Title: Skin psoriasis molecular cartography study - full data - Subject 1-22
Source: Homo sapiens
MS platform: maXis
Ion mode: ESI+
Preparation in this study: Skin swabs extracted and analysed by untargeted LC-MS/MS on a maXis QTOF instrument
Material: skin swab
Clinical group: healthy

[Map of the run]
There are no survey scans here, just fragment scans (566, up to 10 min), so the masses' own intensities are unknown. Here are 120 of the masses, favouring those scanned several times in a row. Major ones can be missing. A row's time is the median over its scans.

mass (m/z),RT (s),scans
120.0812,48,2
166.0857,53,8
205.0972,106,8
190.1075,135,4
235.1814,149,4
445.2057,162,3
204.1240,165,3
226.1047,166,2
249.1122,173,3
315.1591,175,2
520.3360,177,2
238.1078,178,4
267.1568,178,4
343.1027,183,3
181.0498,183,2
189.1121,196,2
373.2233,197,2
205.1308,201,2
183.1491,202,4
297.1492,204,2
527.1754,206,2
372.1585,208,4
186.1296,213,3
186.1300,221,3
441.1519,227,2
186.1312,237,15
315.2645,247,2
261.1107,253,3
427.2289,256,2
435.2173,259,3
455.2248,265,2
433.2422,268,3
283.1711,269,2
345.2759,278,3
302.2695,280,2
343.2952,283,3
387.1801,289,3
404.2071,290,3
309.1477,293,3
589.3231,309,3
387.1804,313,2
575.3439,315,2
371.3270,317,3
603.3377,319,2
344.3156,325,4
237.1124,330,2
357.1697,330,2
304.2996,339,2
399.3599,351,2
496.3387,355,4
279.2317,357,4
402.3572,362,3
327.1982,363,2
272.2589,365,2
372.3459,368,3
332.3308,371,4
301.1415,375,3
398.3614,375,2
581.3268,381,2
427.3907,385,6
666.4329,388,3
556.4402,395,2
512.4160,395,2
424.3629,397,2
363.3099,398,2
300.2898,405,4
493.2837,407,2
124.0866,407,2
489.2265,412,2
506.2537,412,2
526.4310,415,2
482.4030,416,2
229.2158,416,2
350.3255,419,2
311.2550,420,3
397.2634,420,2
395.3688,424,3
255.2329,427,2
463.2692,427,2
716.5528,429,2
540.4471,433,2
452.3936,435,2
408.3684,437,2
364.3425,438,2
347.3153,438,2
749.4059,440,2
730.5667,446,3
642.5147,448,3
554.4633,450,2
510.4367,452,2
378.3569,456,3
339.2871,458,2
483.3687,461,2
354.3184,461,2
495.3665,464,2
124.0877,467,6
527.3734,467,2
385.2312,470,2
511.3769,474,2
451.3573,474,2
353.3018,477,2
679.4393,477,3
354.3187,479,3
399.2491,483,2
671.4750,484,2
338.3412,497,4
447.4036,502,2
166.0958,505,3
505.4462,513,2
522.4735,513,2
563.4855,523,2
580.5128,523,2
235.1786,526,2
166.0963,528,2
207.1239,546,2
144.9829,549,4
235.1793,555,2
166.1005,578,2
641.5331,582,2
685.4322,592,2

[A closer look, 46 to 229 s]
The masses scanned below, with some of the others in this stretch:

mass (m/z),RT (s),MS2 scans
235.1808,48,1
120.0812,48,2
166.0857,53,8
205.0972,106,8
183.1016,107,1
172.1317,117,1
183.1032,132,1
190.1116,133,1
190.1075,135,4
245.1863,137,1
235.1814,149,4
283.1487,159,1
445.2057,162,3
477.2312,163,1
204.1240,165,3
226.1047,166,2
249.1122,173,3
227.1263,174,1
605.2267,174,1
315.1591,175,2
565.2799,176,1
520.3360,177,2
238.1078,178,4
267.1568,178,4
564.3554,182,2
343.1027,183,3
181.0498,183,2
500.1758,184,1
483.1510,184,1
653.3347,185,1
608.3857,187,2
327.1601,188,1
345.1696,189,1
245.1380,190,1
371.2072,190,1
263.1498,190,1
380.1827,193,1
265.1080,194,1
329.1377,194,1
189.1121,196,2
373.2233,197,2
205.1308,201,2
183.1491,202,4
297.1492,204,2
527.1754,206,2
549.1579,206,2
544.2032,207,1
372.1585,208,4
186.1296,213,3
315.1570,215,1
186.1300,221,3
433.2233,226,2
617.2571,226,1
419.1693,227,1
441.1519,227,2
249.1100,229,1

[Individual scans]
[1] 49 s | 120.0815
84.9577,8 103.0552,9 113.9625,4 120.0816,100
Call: Ion formula C8H10N+; adduct and structure open. A better scan would help confirm this.

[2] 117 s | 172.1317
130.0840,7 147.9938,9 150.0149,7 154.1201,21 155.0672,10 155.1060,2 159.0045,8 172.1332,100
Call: Ion formula C9H18NO2+; adduct and structure open. A better scan would help confirm this.

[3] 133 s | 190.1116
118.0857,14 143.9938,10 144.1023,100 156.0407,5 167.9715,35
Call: No confident formula. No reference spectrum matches.

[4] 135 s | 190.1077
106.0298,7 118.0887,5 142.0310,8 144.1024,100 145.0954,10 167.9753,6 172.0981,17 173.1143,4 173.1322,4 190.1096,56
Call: Precursor loses H2O to 172.0981, CH2O2 to 144.1024. Tentative formulas, best first: C8H16NO4+, score 0.97. The first would be C8H15NO4 as [M+H]+. Under C8H16NO4+: assigned product ions: 144.1024 C7H14NO2+, 106.0298 C6H4NO+. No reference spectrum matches.

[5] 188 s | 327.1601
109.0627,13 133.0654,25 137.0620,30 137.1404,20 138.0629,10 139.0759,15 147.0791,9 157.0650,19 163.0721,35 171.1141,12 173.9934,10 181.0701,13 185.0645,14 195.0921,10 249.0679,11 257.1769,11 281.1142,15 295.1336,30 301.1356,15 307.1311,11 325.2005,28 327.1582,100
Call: Ion formula probably C20H23O4+.

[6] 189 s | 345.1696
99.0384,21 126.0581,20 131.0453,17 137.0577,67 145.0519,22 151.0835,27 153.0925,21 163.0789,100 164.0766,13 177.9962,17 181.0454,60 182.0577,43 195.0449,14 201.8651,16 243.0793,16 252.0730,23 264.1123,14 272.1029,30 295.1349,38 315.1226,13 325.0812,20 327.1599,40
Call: Ion C20H25O5+, likely [M+H]+ of C20H24O5; structure open. Some main peaks are unassigned, so the spectrum may be mixed.

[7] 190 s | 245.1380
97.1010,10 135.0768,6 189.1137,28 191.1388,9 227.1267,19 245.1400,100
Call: Ion formula C12H21O5+; adduct and structure open. A better scan would help confirm this.

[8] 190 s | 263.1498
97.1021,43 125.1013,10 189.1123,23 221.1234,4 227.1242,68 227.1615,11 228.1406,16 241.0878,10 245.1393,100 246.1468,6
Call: Ion C12H23O6+, likely [M+H]+ of C12H22O6; structure open. Confidence 0.89. Class: Hydroxy acids and derivatives. A better scan would help confirm this.
Fragment ions: m/z 97.1021 C7H13+ | m/z 189.1123 C9H17O4+ (loss of C3H6O2) | m/z 245.1393 C12H21O5+ (loss of H2O)

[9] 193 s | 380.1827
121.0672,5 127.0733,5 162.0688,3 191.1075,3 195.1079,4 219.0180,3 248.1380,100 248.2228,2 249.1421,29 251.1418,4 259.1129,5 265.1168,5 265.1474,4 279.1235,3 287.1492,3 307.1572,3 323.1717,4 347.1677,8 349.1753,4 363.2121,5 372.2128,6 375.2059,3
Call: Ion formula probably C23H26NO4+. A better scan would help confirm this. Some main peaks are unassigned, so the spectrum may be mixed.

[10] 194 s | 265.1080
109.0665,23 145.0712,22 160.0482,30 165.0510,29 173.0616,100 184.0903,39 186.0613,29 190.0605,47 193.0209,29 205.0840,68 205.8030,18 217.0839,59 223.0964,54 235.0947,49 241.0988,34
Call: Ion formula C14H17O5+; adduct and structure open. A better scan would help confirm this.

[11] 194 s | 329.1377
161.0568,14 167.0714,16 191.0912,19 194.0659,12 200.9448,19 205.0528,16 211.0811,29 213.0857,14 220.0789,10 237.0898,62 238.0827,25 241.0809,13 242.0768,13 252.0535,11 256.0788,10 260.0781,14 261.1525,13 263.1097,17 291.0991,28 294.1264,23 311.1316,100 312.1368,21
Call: Ion C19H21O5+, likely [M+H]+ of C19H20O5; structure open.

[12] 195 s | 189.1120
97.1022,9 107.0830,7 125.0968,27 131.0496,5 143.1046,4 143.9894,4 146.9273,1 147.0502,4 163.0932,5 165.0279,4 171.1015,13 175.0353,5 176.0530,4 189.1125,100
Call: Tentatively Azelaic acid, O=C(O)CCCCCCCC(=O)O (C9H16O4, [M+H]+). Confidence 0.65.
Fragment ions: m/z 97.1022 C7H13+ (loss of C2H4O4) | m/z 125.0968 C8H13O+ (loss of CH2O2 + H2O) | m/z 171.1015 C9H15O3+ (loss of H2O) | m/z 189.1125 C9H17O4+ (precursor)
Chance of each structure for C9H16O4 [M+H]+: Azelaic acid, O=C(O)CCCCCCCC(=O)O 0.65 | something else 0.35

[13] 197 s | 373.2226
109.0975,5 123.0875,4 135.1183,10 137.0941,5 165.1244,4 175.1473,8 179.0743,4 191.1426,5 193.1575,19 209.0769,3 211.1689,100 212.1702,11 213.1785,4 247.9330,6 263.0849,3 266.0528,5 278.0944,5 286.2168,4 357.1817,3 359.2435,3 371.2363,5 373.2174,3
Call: Ion C19H33O7+, likely [M+H]+ of C19H32O7; structure open. A better scan would help confirm this. Confidence 0.84.
Fragment ions: m/z 175.1473 C13H19+ | m/z 191.1426 C13H19O+ | m/z 193.1575 C13H21O+ | m/z 211.1689 C13H23O2+ | m/z 373.2174 C19H33O7+ (precursor)

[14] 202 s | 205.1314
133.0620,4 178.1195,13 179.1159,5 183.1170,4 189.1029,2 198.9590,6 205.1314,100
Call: Ion formula C10H18N2NaO+; adduct and structure open. A better scan would help confirm this. Confidence 0.90.
Fragment ions: m/z 133.0620 C7H10NaO+ (loss of C3H8N2) | m/z 178.1195 C9H17NNaO+ (loss of HCN) | m/z 179.1159 C8H16N2NaO+ (loss of C2H2) | m/z 205.1314 C10H18N2NaO+ (precursor)

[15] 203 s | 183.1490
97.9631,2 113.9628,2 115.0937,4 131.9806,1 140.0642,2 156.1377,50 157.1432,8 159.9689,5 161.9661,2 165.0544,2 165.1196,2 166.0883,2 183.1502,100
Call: Ion C10H19N2O+, likely [M+H]+ of C10H18N2O; structure open. A better scan would help confirm this. Confidence 0.82.
Fragment ions: m/z 156.1377 C9H18NO+ (loss of HCN) | m/z 183.1502 C10H19N2O+ (precursor)

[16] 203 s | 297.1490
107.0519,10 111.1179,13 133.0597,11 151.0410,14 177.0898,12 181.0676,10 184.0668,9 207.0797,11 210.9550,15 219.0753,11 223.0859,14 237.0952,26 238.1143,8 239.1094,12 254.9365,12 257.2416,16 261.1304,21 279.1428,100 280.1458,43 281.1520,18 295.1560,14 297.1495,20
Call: Ion formula probably C19H21O3+.

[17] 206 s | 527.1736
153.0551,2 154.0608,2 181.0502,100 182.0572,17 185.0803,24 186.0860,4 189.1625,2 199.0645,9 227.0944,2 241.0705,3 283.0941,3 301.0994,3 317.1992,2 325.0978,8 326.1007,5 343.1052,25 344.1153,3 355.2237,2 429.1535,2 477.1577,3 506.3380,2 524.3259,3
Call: [M+H]+ of C24H30O13; a weak lead is COc1cc(C(=O)OCC2OC(Oc3cc(OC)c(OC)c(OC)c3)C(O)C(O)C2O)cc(OC)c1O or something close to it. Confidence 0.52.
Fragment ions: m/z 181.0502 C9H9O4+ | m/z 182.0572 C9H10O4+• | m/z 185.0803 C9H13O4+
Chance of each structure for C24H30O13 [M+H]+: COc1cc(C(=O)OCC2OC(Oc3cc(OC)c(OC)c(OC)c3)C(O)C(O)C2O)cc(OC)c1O 0.12 | COc1cc(OC)c(OC2OC(COC(=O)c3cc(OC)c(O)c(OC)c3)C(O)C(O)C2O)c(OC)c1 (in silico) 0.04 | something else 0.84

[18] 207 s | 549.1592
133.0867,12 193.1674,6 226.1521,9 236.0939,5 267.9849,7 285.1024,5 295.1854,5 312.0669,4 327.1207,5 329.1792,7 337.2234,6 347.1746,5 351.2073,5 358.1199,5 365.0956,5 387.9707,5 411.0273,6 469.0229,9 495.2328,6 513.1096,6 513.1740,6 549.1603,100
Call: Appears at about the same time as scan 17, and together they fit one molecule, C24H30O13, as [M+H]+ there and [M+Na]+ here. So this ion is probably C24H30NaO13+.

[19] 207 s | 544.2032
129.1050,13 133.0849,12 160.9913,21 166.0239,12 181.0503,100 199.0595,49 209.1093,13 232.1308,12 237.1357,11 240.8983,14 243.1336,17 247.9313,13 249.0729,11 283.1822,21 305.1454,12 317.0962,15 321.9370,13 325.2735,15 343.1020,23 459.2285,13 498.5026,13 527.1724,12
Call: Comes out with scan 17, and the two masses fit one molecule, C24H30O13, as [M+H]+ there and [M+NH4]+ here. That would make the ion C24H34NO13+.
Fragment ions: m/z 133.0849 C6H13O3+ | m/z 181.0503 C9H9O4+ | m/z 199.0595 C9H11O5+ | m/z 237.1357 C13H19NO3+• | m/z 343.1020 C15H19O9+ | m/z 527.1724 C24H31O13+ (loss of NH3)
Chance of each structure for C24H30O13 [M+NH4]+: COc1cc(C(=O)OCC2OC(Oc3cc(OC)c(OC)c(OC)c3)C(O)C(O)C2O)cc(OC)c1O 0.23 | something else 0.77

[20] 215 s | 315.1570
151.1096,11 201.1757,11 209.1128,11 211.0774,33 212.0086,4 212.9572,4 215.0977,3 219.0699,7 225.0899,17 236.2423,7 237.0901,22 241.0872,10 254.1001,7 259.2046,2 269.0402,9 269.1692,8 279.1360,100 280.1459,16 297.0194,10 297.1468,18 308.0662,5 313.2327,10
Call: Ion C19H23O4+, likely [M+H]+ of C19H22O4; structure open. A better scan would help confirm this. Confidence 0.75.
Fragment ions: m/z 225.0899 C15H13O2+ (loss of C4H10O2) | m/z 237.0901 C16H13O2+ | m/z 241.0872 C15H13O3+ (loss of C4H10O) | m/z 279.1360 C19H19O2+ (loss of 2 H2O) | m/z 280.1459 C19H20O2+• | m/z 297.1468 C19H21O3+ (loss of H2O)

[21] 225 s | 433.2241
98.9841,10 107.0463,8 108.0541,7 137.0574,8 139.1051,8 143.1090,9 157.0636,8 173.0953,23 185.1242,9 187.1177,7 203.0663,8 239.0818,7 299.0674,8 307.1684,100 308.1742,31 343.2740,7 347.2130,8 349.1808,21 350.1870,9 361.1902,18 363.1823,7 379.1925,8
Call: Ion formula probably C24H33O7+. A better scan would help confirm this. Confidence 0.69.
Fragment ions: m/z 157.0636 C11H9O+ | m/z 173.0953 C12H13O+ | m/z 307.1684 C21H23O2+ | m/z 349.1808 C23H25O3+ | m/z 363.1823 C20H27O6+ (loss of C4H6O) | m/z 379.1925 C24H27O4+ (loss of 3 H2O)
Chance of each structure for C24H32O7 [M+H]+: CCOC(=O)OC1(C(=O)CO)CCC2C3CCC4=CC(=O)C=CC4(C)C3C(O)CC21C 0.13 | CCOC(=O)OCC(=O)C1(O)CCC2C3CCC4=CC(=O)C=CC4(C)C3C(O)CC21C 0.03 | something else 0.84

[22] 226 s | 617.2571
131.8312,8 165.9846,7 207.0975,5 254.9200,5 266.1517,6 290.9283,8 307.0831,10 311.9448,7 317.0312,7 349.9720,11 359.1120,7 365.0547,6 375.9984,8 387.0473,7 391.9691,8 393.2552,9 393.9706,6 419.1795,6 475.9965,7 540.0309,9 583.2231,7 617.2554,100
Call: Ion formula probably C30H42NaO12+. A better scan would help confirm this.

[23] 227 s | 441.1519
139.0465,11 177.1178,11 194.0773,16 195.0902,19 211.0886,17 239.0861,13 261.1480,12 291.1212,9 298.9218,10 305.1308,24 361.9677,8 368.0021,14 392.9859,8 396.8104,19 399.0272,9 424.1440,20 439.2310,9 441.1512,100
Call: Ion formula probably C22H26NaO8+. A better scan would help confirm this.

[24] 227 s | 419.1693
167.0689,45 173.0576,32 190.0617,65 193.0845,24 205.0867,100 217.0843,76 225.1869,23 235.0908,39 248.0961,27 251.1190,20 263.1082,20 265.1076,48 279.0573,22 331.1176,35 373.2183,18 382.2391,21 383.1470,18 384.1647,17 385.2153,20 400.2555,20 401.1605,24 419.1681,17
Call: Tentatively syringaresinol, COc1cc(C2OCC3C(c4cc(OC)c(O)c(OC)c4)OCC23)cc(OC)c1O (C22H26O8, [M+H]+). Confidence 0.58.
Fragment ions: m/z 167.0689 C9H11O3+ | m/z 190.0617 C11H10O3+• | m/z 193.0845 C11H13O3+ | m/z 205.0867 C12H13O3+ | m/z 217.0843 C13H13O3+ | m/z 265.1076 C14H17O5+ | m/z 331.1176 C18H19O6+ (loss of C4H8O2) | m/z 383.1470 C22H23O6+ (loss of 2 H2O) | m/z 401.1605 C22H25O7+ (loss of H2O) | m/z 419.1681 C22H27O8+ (precursor)
Chance of each structure for C22H26O8 [M+H]+: syringaresinol, COc1cc(C2OCC3C(c4cc(OC)c(O)c(OC)c4)OCC23)cc(OC)c1O 0.58 | something else 0.42

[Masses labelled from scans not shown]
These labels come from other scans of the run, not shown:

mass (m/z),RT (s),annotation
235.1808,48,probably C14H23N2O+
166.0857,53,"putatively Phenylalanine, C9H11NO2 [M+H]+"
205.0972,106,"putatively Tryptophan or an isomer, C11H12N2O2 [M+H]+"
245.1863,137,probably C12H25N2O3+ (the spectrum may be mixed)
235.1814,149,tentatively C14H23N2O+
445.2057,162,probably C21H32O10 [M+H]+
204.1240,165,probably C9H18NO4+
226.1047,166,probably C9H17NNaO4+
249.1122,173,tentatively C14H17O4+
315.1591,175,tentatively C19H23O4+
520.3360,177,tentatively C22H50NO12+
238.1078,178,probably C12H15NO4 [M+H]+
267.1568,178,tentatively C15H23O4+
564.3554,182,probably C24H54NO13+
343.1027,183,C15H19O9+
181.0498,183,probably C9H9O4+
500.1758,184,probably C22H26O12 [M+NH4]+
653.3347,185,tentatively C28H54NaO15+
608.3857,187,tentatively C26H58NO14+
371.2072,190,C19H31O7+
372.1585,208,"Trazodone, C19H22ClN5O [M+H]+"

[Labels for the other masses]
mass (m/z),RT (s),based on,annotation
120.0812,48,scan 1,probably C8H10N+
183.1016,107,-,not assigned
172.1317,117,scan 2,probably C9H18NO2+
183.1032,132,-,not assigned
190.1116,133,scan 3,not assigned
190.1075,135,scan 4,not assigned
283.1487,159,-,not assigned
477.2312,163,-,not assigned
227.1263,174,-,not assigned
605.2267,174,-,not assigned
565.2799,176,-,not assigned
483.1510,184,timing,probably [M+H]+ of the molecule that gives 500.1758 (C22H26O12)
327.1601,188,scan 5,tentatively C20H23O4+
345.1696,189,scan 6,probably C20H24O5 [M+H]+ (the spectrum may be mixed)
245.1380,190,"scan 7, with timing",probably [M+H-H2O]+ of the molecule that gives 263.1498 (C12H22O6)
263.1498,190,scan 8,probably C12H22O6 [M+H]+
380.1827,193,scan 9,tentatively C23H26NO4+ (the spectrum may be mixed)
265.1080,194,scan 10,probably C14H17O5+
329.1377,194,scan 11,probably C19H20O5 [M+H]+
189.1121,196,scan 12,"tentatively Azelaic acid, C9H16O4 [M+H]+"
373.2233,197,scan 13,probably C19H32O7 [M+H]+
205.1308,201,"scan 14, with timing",probably [M+Na]+ of the molecule that gives 183.1491 (C10H18N2O)
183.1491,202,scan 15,probably C10H18N2O [M+H]+
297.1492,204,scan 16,tentatively C19H21O3+
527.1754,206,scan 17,"tentatively COc1cc(C(=O)OCC2OC(Oc3cc(OC)c(OC)c(OC)c3)C(O)C(O)C2O)cc(OC)c1O or an isomer, C24H30O13 [M+H]+"
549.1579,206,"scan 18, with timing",probably [M+Na]+ of the molecule that gives 527.1754 (C24H30O13)
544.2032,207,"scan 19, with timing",probably [M+NH4]+ of the molecule that gives 527.1754 (C24H30O13)
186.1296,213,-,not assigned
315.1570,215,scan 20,probably C19H22O4 [M+H]+
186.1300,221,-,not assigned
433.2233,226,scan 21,tentatively C24H33O7+
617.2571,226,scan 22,tentatively C30H42NaO12+
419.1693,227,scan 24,"tentatively syringaresinol, C22H26O8 [M+H]+"
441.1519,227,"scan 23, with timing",probably [M+Na]+ of the molecule that gives 419.1693 (tentatively syringaresinol)
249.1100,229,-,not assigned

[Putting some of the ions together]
- At 184 s, 2 masses probably come from one molecule, C22H26O12: 500.1758 [M+NH4]+ and 483.1510 [M+H]+.
- At 190 s, 2 masses probably come from one molecule, C12H22O6: 263.1498 [M+H]+ and 245.1380 [M+H-H2O]+.
- At 202 s, 2 masses probably come from one molecule, C10H18N2O: 183.1491 [M+H]+ and 205.1308 [M+Na]+.
- At 206 s, 3 masses probably come from one molecule, tentatively COc1cc(C(=O)OCC2OC(Oc3cc(OC)c(OC)c(OC)c3)C(O)C(O)C2O)cc(OC)c1O or an isomer (C24H30O13): 527.1754 [M+H]+, 549.1579 [M+Na]+ and 544.2032 [M+NH4]+.
- At 227 s, 2 masses probably come from one molecule, tentatively syringaresinol (C22H26O8): 419.1693 [M+H]+ and 441.1519 [M+Na]+.